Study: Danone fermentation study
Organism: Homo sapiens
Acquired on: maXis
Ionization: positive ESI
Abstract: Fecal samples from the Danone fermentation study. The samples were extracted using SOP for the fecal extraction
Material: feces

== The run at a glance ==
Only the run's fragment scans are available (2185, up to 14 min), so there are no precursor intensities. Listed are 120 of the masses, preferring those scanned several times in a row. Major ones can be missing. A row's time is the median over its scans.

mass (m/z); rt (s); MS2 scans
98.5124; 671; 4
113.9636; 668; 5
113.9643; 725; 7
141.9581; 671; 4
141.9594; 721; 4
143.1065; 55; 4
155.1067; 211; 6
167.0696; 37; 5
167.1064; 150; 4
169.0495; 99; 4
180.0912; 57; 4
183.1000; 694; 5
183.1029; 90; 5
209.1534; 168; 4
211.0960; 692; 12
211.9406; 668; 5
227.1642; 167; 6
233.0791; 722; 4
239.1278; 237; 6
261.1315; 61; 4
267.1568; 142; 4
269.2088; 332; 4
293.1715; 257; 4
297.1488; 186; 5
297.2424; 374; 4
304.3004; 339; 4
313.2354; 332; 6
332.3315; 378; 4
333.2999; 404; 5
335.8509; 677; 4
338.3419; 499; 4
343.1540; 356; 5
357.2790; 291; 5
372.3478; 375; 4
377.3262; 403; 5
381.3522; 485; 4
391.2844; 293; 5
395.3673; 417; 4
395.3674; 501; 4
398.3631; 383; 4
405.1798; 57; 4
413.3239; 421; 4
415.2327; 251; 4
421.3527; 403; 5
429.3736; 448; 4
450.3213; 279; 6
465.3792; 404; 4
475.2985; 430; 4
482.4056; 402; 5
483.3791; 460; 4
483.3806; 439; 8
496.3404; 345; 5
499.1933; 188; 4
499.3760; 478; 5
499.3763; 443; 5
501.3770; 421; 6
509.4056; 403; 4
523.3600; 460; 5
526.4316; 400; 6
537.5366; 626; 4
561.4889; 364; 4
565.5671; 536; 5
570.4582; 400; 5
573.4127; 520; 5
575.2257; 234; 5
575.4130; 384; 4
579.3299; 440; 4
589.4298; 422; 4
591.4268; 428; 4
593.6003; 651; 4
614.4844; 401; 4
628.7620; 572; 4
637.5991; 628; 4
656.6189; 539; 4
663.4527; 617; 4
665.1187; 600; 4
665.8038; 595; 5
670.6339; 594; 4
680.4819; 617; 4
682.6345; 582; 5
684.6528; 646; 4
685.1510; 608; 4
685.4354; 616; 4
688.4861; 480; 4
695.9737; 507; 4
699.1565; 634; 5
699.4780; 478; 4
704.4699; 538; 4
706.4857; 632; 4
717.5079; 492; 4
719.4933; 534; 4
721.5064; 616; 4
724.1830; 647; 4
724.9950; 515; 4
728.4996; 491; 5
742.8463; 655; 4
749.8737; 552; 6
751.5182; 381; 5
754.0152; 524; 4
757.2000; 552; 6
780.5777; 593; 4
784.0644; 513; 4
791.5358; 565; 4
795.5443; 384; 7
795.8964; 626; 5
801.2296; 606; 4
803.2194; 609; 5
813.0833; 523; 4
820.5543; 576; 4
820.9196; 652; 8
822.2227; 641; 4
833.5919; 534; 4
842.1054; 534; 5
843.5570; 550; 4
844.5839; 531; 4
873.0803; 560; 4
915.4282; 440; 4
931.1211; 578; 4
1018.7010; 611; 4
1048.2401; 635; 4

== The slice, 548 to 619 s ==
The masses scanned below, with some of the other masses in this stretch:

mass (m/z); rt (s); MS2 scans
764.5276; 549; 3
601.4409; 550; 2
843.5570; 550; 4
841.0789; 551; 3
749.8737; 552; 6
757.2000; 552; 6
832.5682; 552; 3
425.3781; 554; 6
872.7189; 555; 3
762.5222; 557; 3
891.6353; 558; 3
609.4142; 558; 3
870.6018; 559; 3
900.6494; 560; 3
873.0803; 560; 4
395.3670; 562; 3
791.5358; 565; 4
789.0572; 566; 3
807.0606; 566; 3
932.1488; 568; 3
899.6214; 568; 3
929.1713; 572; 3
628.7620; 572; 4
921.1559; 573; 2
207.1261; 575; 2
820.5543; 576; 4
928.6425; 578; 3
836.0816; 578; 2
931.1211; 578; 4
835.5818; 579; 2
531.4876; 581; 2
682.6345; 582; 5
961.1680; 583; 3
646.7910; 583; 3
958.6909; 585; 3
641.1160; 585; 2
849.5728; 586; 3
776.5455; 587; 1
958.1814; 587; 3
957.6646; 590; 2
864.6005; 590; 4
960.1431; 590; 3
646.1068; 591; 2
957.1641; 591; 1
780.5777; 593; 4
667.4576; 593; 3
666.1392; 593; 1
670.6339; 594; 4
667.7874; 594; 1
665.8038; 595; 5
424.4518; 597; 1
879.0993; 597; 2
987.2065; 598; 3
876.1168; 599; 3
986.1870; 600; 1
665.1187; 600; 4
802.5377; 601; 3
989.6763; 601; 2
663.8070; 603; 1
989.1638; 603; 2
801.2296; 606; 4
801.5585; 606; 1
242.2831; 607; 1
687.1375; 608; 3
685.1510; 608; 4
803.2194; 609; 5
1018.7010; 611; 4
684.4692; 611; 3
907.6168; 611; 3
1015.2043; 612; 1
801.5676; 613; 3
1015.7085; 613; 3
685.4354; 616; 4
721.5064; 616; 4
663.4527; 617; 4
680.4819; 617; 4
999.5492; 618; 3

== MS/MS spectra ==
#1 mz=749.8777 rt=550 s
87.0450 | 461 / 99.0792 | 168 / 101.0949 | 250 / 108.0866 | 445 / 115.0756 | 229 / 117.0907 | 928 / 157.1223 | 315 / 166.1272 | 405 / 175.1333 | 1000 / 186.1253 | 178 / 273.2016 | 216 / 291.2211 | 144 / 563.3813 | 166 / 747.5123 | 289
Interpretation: Low-mass fragments fit 157.1223 C9H17O2+, 115.0756 C6H11O2+. No formula scored well. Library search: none.

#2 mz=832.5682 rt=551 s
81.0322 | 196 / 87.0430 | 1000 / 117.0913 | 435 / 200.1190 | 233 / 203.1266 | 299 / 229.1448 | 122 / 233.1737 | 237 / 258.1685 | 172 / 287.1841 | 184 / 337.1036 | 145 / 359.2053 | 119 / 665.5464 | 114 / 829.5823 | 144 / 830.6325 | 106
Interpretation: Low-mass fragments fit 117.0913 C6H13O2+, 87.0430 C4H7O2+. No formula scored well. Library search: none.

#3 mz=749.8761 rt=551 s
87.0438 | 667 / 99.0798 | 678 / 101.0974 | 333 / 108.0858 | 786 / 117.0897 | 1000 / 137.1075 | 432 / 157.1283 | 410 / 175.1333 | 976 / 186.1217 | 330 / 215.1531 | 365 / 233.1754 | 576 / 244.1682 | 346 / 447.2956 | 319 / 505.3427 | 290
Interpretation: Low-mass fragments fit 137.1075 C8H13N2+, 87.0438 C4H7O2+. No formula scored well. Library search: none.

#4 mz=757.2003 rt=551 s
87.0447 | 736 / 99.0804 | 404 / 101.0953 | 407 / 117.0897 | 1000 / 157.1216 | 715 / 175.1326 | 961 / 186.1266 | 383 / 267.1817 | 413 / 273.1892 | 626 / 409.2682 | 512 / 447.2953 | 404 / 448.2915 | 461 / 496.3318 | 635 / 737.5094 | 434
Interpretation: Low-mass fragments fit 99.0804 C6H11O+, 87.0447 C4H7O2+. No formula scored well. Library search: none.

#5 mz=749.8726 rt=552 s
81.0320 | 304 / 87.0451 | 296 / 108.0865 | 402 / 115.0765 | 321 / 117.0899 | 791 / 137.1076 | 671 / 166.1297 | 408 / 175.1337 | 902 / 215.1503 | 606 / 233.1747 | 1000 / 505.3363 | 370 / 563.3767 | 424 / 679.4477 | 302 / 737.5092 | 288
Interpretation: Low-mass fragments fit 137.1076 C8H13N2+. No formula scored well. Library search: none.

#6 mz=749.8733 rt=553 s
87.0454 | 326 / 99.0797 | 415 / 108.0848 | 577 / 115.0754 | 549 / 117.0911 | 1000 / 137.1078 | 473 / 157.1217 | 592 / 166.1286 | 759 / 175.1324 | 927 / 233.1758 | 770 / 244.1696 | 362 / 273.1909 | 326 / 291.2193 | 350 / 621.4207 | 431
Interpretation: Low-mass fragments fit 137.1078 C8H13N2+, 117.0911 C6H13O2+, 115.0754 C6H11O2+. No formula scored well. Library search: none.

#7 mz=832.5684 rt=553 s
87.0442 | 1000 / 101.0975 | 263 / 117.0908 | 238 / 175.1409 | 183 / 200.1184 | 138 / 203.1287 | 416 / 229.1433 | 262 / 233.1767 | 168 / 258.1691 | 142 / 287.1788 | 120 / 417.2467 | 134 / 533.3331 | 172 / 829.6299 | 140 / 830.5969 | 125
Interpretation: Low-mass fragments fit 87.0442 C4H7O2+. No formula scored well. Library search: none.

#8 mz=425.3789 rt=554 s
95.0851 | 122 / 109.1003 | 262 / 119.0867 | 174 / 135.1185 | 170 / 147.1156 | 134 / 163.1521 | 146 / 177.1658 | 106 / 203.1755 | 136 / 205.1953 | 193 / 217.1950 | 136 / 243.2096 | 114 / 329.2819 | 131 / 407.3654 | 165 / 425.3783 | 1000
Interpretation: Ion formula C30H49O+; adduct and structure open.

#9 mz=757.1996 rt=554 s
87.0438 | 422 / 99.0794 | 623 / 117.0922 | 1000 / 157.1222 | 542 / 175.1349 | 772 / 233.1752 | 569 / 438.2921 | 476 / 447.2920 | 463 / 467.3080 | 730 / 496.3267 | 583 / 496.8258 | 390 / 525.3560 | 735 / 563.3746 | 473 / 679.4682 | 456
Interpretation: Low-mass fragments fit 157.1222 C9H17O2+, 87.0438 C4H7O2+. No formula scored well. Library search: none.

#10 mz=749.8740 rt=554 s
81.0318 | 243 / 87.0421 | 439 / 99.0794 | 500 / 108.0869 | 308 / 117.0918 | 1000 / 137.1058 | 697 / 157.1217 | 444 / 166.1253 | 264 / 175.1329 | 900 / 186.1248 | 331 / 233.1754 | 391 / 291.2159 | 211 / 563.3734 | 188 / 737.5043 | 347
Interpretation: Low-mass fragments fit 117.0918 C6H13O2+. No formula scored well. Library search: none.

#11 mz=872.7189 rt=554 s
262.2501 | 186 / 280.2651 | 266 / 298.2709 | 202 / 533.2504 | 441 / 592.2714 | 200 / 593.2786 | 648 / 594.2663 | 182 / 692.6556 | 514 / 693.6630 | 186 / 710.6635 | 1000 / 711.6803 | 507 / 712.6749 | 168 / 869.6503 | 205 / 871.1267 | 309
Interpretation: C50H98NO10+; most likely C50H97NO10 as [M+H]+. No structure assigned.

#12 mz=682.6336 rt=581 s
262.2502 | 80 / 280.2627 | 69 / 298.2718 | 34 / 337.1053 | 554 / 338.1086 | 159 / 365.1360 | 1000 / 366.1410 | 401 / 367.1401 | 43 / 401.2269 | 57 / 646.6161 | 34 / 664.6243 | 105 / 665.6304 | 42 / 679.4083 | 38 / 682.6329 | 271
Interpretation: Ion formula C42H84NO5+; adduct and structure open.

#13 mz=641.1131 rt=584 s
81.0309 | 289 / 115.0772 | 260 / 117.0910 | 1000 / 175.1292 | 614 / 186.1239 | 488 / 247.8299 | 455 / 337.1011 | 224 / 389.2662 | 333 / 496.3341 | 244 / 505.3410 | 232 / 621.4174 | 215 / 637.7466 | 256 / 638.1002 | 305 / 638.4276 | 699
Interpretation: Tentative composition C30H25O16+. This scan alone may not settle the call. Some main peaks are unassigned, so the spectrum may be mixed.

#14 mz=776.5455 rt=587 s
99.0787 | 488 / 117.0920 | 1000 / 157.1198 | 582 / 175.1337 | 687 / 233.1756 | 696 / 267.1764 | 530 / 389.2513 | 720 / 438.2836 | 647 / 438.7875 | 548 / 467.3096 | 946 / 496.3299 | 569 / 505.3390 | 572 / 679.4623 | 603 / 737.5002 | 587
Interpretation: No formula scored well. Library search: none.

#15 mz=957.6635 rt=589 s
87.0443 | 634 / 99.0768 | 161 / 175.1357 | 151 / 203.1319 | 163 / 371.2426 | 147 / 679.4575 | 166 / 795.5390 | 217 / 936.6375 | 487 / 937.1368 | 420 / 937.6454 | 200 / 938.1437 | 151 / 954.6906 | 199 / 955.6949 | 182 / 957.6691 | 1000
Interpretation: Low-mass fragments fit 87.0443 C4H7O2+. No formula scored well. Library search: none.

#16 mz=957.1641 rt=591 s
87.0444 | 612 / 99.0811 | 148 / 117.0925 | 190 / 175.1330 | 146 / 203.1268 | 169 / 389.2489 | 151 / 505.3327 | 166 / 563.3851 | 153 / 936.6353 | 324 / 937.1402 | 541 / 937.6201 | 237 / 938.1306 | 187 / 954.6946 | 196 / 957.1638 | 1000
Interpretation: Low-mass fragments fit 99.0811 C6H11O+, 87.0444 C4H7O2+. No formula scored well. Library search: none.

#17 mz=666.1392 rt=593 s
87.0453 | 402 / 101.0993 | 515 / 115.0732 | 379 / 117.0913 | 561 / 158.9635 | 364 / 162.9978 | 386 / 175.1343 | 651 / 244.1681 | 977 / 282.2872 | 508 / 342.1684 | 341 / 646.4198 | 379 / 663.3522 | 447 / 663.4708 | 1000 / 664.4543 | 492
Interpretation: Likely inorganic or metal-containing ion. This scan alone may not settle the call.

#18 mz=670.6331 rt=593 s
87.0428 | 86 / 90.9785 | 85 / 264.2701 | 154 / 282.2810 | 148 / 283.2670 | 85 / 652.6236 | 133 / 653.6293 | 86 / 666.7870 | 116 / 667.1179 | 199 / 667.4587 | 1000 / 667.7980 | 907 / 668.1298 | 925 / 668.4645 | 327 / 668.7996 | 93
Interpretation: Tentative composition C41H84NO5+. Some main peaks are unassigned, so the spectrum may be mixed.

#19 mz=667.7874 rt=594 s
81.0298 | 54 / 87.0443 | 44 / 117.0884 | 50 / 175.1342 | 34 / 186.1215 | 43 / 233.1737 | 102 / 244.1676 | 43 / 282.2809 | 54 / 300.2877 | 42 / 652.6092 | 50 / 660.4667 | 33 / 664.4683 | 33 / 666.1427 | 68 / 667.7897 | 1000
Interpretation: Likely inorganic or metal-containing ion. This scan alone may not settle the call.

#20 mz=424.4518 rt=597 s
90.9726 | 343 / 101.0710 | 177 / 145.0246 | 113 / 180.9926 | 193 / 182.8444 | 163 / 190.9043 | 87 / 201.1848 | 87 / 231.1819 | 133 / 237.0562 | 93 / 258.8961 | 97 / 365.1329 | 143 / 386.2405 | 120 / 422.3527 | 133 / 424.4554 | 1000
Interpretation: Low-mass fragments fit 101.0710 C4H9N2O+. No formula scored well. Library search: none.

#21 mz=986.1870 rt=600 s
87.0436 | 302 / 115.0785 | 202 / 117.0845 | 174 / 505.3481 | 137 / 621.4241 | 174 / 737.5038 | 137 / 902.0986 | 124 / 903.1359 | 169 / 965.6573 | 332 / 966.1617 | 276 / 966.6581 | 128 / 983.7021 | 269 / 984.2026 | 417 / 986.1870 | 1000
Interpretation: Low-mass fragments fit 87.0436 C4H7O2+. No formula scored well. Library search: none.

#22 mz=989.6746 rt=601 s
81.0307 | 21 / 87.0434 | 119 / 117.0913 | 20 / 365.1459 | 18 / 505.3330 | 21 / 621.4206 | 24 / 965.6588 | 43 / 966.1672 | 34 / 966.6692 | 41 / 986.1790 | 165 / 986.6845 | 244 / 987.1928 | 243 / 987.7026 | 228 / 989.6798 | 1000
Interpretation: Low-mass fragments fit 117.0913 C6H13O2+, 87.0434 C4H7O2+. No formula scored well. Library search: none.

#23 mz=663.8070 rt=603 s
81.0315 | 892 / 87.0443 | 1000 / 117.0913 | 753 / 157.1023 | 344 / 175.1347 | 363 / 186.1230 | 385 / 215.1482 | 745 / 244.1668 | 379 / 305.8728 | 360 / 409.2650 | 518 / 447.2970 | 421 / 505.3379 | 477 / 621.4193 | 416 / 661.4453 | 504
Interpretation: Low-mass fragments fit 117.0913 C6H13O2+, 87.0443 C4H7O2+. No formula scored well. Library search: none.

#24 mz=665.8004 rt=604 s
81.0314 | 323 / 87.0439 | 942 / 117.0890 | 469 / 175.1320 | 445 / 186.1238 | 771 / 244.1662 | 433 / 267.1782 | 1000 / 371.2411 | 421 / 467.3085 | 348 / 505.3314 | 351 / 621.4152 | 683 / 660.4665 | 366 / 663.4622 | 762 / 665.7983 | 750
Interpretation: Likely inorganic or metal-containing ion. This scan alone may not settle the call.

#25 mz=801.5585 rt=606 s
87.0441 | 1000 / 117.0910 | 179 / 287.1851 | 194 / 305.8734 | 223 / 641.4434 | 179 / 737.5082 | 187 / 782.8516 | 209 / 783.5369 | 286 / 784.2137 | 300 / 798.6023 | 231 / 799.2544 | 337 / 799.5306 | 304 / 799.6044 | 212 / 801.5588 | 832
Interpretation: Low-mass fragments fit 117.0910 C6H13O2+, 87.0441 C4H7O2+. No formula scored well. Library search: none.

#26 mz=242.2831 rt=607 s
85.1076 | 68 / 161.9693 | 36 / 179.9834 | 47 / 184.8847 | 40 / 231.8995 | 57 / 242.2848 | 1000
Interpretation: Tentative composition C16H36N+.

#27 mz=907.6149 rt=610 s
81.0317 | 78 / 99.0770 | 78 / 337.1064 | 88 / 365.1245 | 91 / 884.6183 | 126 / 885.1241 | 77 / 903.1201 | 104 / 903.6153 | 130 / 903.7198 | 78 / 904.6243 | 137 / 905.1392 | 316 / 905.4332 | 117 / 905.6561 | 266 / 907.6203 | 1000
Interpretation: No formula scored well. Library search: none.

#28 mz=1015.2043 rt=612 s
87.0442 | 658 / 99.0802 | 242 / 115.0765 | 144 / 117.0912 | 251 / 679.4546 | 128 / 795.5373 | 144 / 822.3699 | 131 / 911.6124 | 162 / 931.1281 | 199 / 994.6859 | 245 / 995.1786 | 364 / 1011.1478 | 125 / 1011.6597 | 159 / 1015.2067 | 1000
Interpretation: Low-mass fragments fit 117.0912 C6H13O2+, 87.0442 C4H7O2+. No formula scored well. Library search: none.

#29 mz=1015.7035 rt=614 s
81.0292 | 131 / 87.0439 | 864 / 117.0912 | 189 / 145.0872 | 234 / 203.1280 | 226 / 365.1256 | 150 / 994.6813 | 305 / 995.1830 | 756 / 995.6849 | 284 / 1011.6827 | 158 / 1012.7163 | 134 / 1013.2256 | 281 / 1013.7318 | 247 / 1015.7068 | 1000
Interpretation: Low-mass fragments fit 117.0912 C6H13O2+, 87.0439 C4H7O2+. No formula scored well. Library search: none.

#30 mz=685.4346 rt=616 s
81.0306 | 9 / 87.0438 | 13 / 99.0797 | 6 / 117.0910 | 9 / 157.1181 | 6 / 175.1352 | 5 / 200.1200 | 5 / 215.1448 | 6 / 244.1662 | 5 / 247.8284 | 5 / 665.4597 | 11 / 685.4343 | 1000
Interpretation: Tentative composition C42H63NaO4P+. Another ion of the same compound would help confirm this.

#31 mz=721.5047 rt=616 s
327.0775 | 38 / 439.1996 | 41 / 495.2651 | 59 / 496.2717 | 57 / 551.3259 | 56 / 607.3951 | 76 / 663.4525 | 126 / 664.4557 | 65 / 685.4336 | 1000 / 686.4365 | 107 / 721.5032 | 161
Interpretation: Tentative composition C44H70N2O4P+. Another ion of the same compound would help confirm this. Some main peaks are unassigned, so the spectrum may be mixed.

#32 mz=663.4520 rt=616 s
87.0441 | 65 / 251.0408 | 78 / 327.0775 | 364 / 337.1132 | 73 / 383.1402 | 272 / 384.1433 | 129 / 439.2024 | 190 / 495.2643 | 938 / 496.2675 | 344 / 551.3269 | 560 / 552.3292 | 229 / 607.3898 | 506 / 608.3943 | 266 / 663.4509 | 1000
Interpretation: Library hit: Tris(2,4-di-tert-butylphenyl)phosphate; C42H63O4P; [M+H]+; c1(C(C)(C)C)ccc(OP(=O)(Oc2ccc(C(C)(C)C)cc2C(C)(C)C)Oc2ccc(C(C)(C)C)cc2C(C)(C)C)c(C(C)(C)C)c1.
Fragment ions:
327.0775 C18H16O4P+
383.1402 C22H24O4P+
439.2024 C26H32O4P+
495.2643 C30H40O4P+ (loss of C12H24)
551.3269 C34H48O4P+ (loss of C8H16)
607.3898 C38H56O4P+ (loss of C4H8)
663.4509 C42H64O4P+ (precursor)

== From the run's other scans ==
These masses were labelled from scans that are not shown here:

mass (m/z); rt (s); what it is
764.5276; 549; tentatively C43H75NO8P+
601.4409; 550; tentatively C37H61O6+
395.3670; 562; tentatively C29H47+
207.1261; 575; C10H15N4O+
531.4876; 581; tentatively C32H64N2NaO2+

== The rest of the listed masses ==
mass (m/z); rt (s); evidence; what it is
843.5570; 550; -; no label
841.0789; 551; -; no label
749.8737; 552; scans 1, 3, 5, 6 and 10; no label
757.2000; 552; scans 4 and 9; no label
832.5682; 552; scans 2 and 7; no label
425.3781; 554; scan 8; probably C30H49O+
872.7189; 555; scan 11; probably C50H97NO10 [M+H]+
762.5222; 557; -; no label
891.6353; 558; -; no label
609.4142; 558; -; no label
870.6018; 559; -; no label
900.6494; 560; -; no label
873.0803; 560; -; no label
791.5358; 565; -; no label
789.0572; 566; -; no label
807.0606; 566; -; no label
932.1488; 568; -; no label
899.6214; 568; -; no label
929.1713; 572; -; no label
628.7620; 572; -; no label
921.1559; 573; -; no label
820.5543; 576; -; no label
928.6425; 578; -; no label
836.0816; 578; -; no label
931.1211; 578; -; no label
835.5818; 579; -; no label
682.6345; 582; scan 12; probably C42H84NO5+
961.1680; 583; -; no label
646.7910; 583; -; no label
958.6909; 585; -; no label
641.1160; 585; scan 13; tentatively C30H25O16+ (the spectrum may be mixed)
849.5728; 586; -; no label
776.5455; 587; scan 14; no label
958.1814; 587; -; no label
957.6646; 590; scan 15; no label
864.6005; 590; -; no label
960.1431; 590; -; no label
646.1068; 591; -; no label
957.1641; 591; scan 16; no label
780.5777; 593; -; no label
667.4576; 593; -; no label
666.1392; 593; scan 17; probably an inorganic or metal-containing ion
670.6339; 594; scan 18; tentatively C41H84NO5+ (the spectrum may be mixed)
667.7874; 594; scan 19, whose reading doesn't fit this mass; no label
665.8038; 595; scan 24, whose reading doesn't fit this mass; no label
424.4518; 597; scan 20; no label
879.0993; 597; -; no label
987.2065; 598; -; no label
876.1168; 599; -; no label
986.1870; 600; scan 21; no label
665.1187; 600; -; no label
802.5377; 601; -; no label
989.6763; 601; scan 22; no label
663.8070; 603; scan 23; no label
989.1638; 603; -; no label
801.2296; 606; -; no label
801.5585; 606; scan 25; no label
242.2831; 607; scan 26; tentatively C16H36N+
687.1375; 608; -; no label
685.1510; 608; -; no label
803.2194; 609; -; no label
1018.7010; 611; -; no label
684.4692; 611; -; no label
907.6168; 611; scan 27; no label
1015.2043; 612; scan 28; no label
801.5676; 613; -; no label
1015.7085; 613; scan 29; no label
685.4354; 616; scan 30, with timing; probably [M+Na]+ of the molecule that gives 663.4527 (putatively Tris(2,4-di-tert-butylphenyl)phosphate), usually a lab contaminant
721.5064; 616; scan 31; tentatively C44H70N2O4P+ (the spectrum may be mixed)
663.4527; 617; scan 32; putatively Tris(2,4-di-tert-butylphenyl)phosphate, C42H63O4P [M+H]+, usually a lab contaminant
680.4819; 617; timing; probably [M+NH4]+ of the molecule that gives 663.4527 (putatively Tris(2,4-di-tert-butylphenyl)phosphate), usually a lab contaminant
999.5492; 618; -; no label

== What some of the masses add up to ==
- At 617 s, 3 masses probably come from one molecule, putatively Tris(2,4-di-tert-butylphenyl)phosphate (C42H63O4P), usually a lab contaminant: 663.4527 [M+H]+, 685.4354 [M+Na]+ and 680.4819 [M+NH4]+.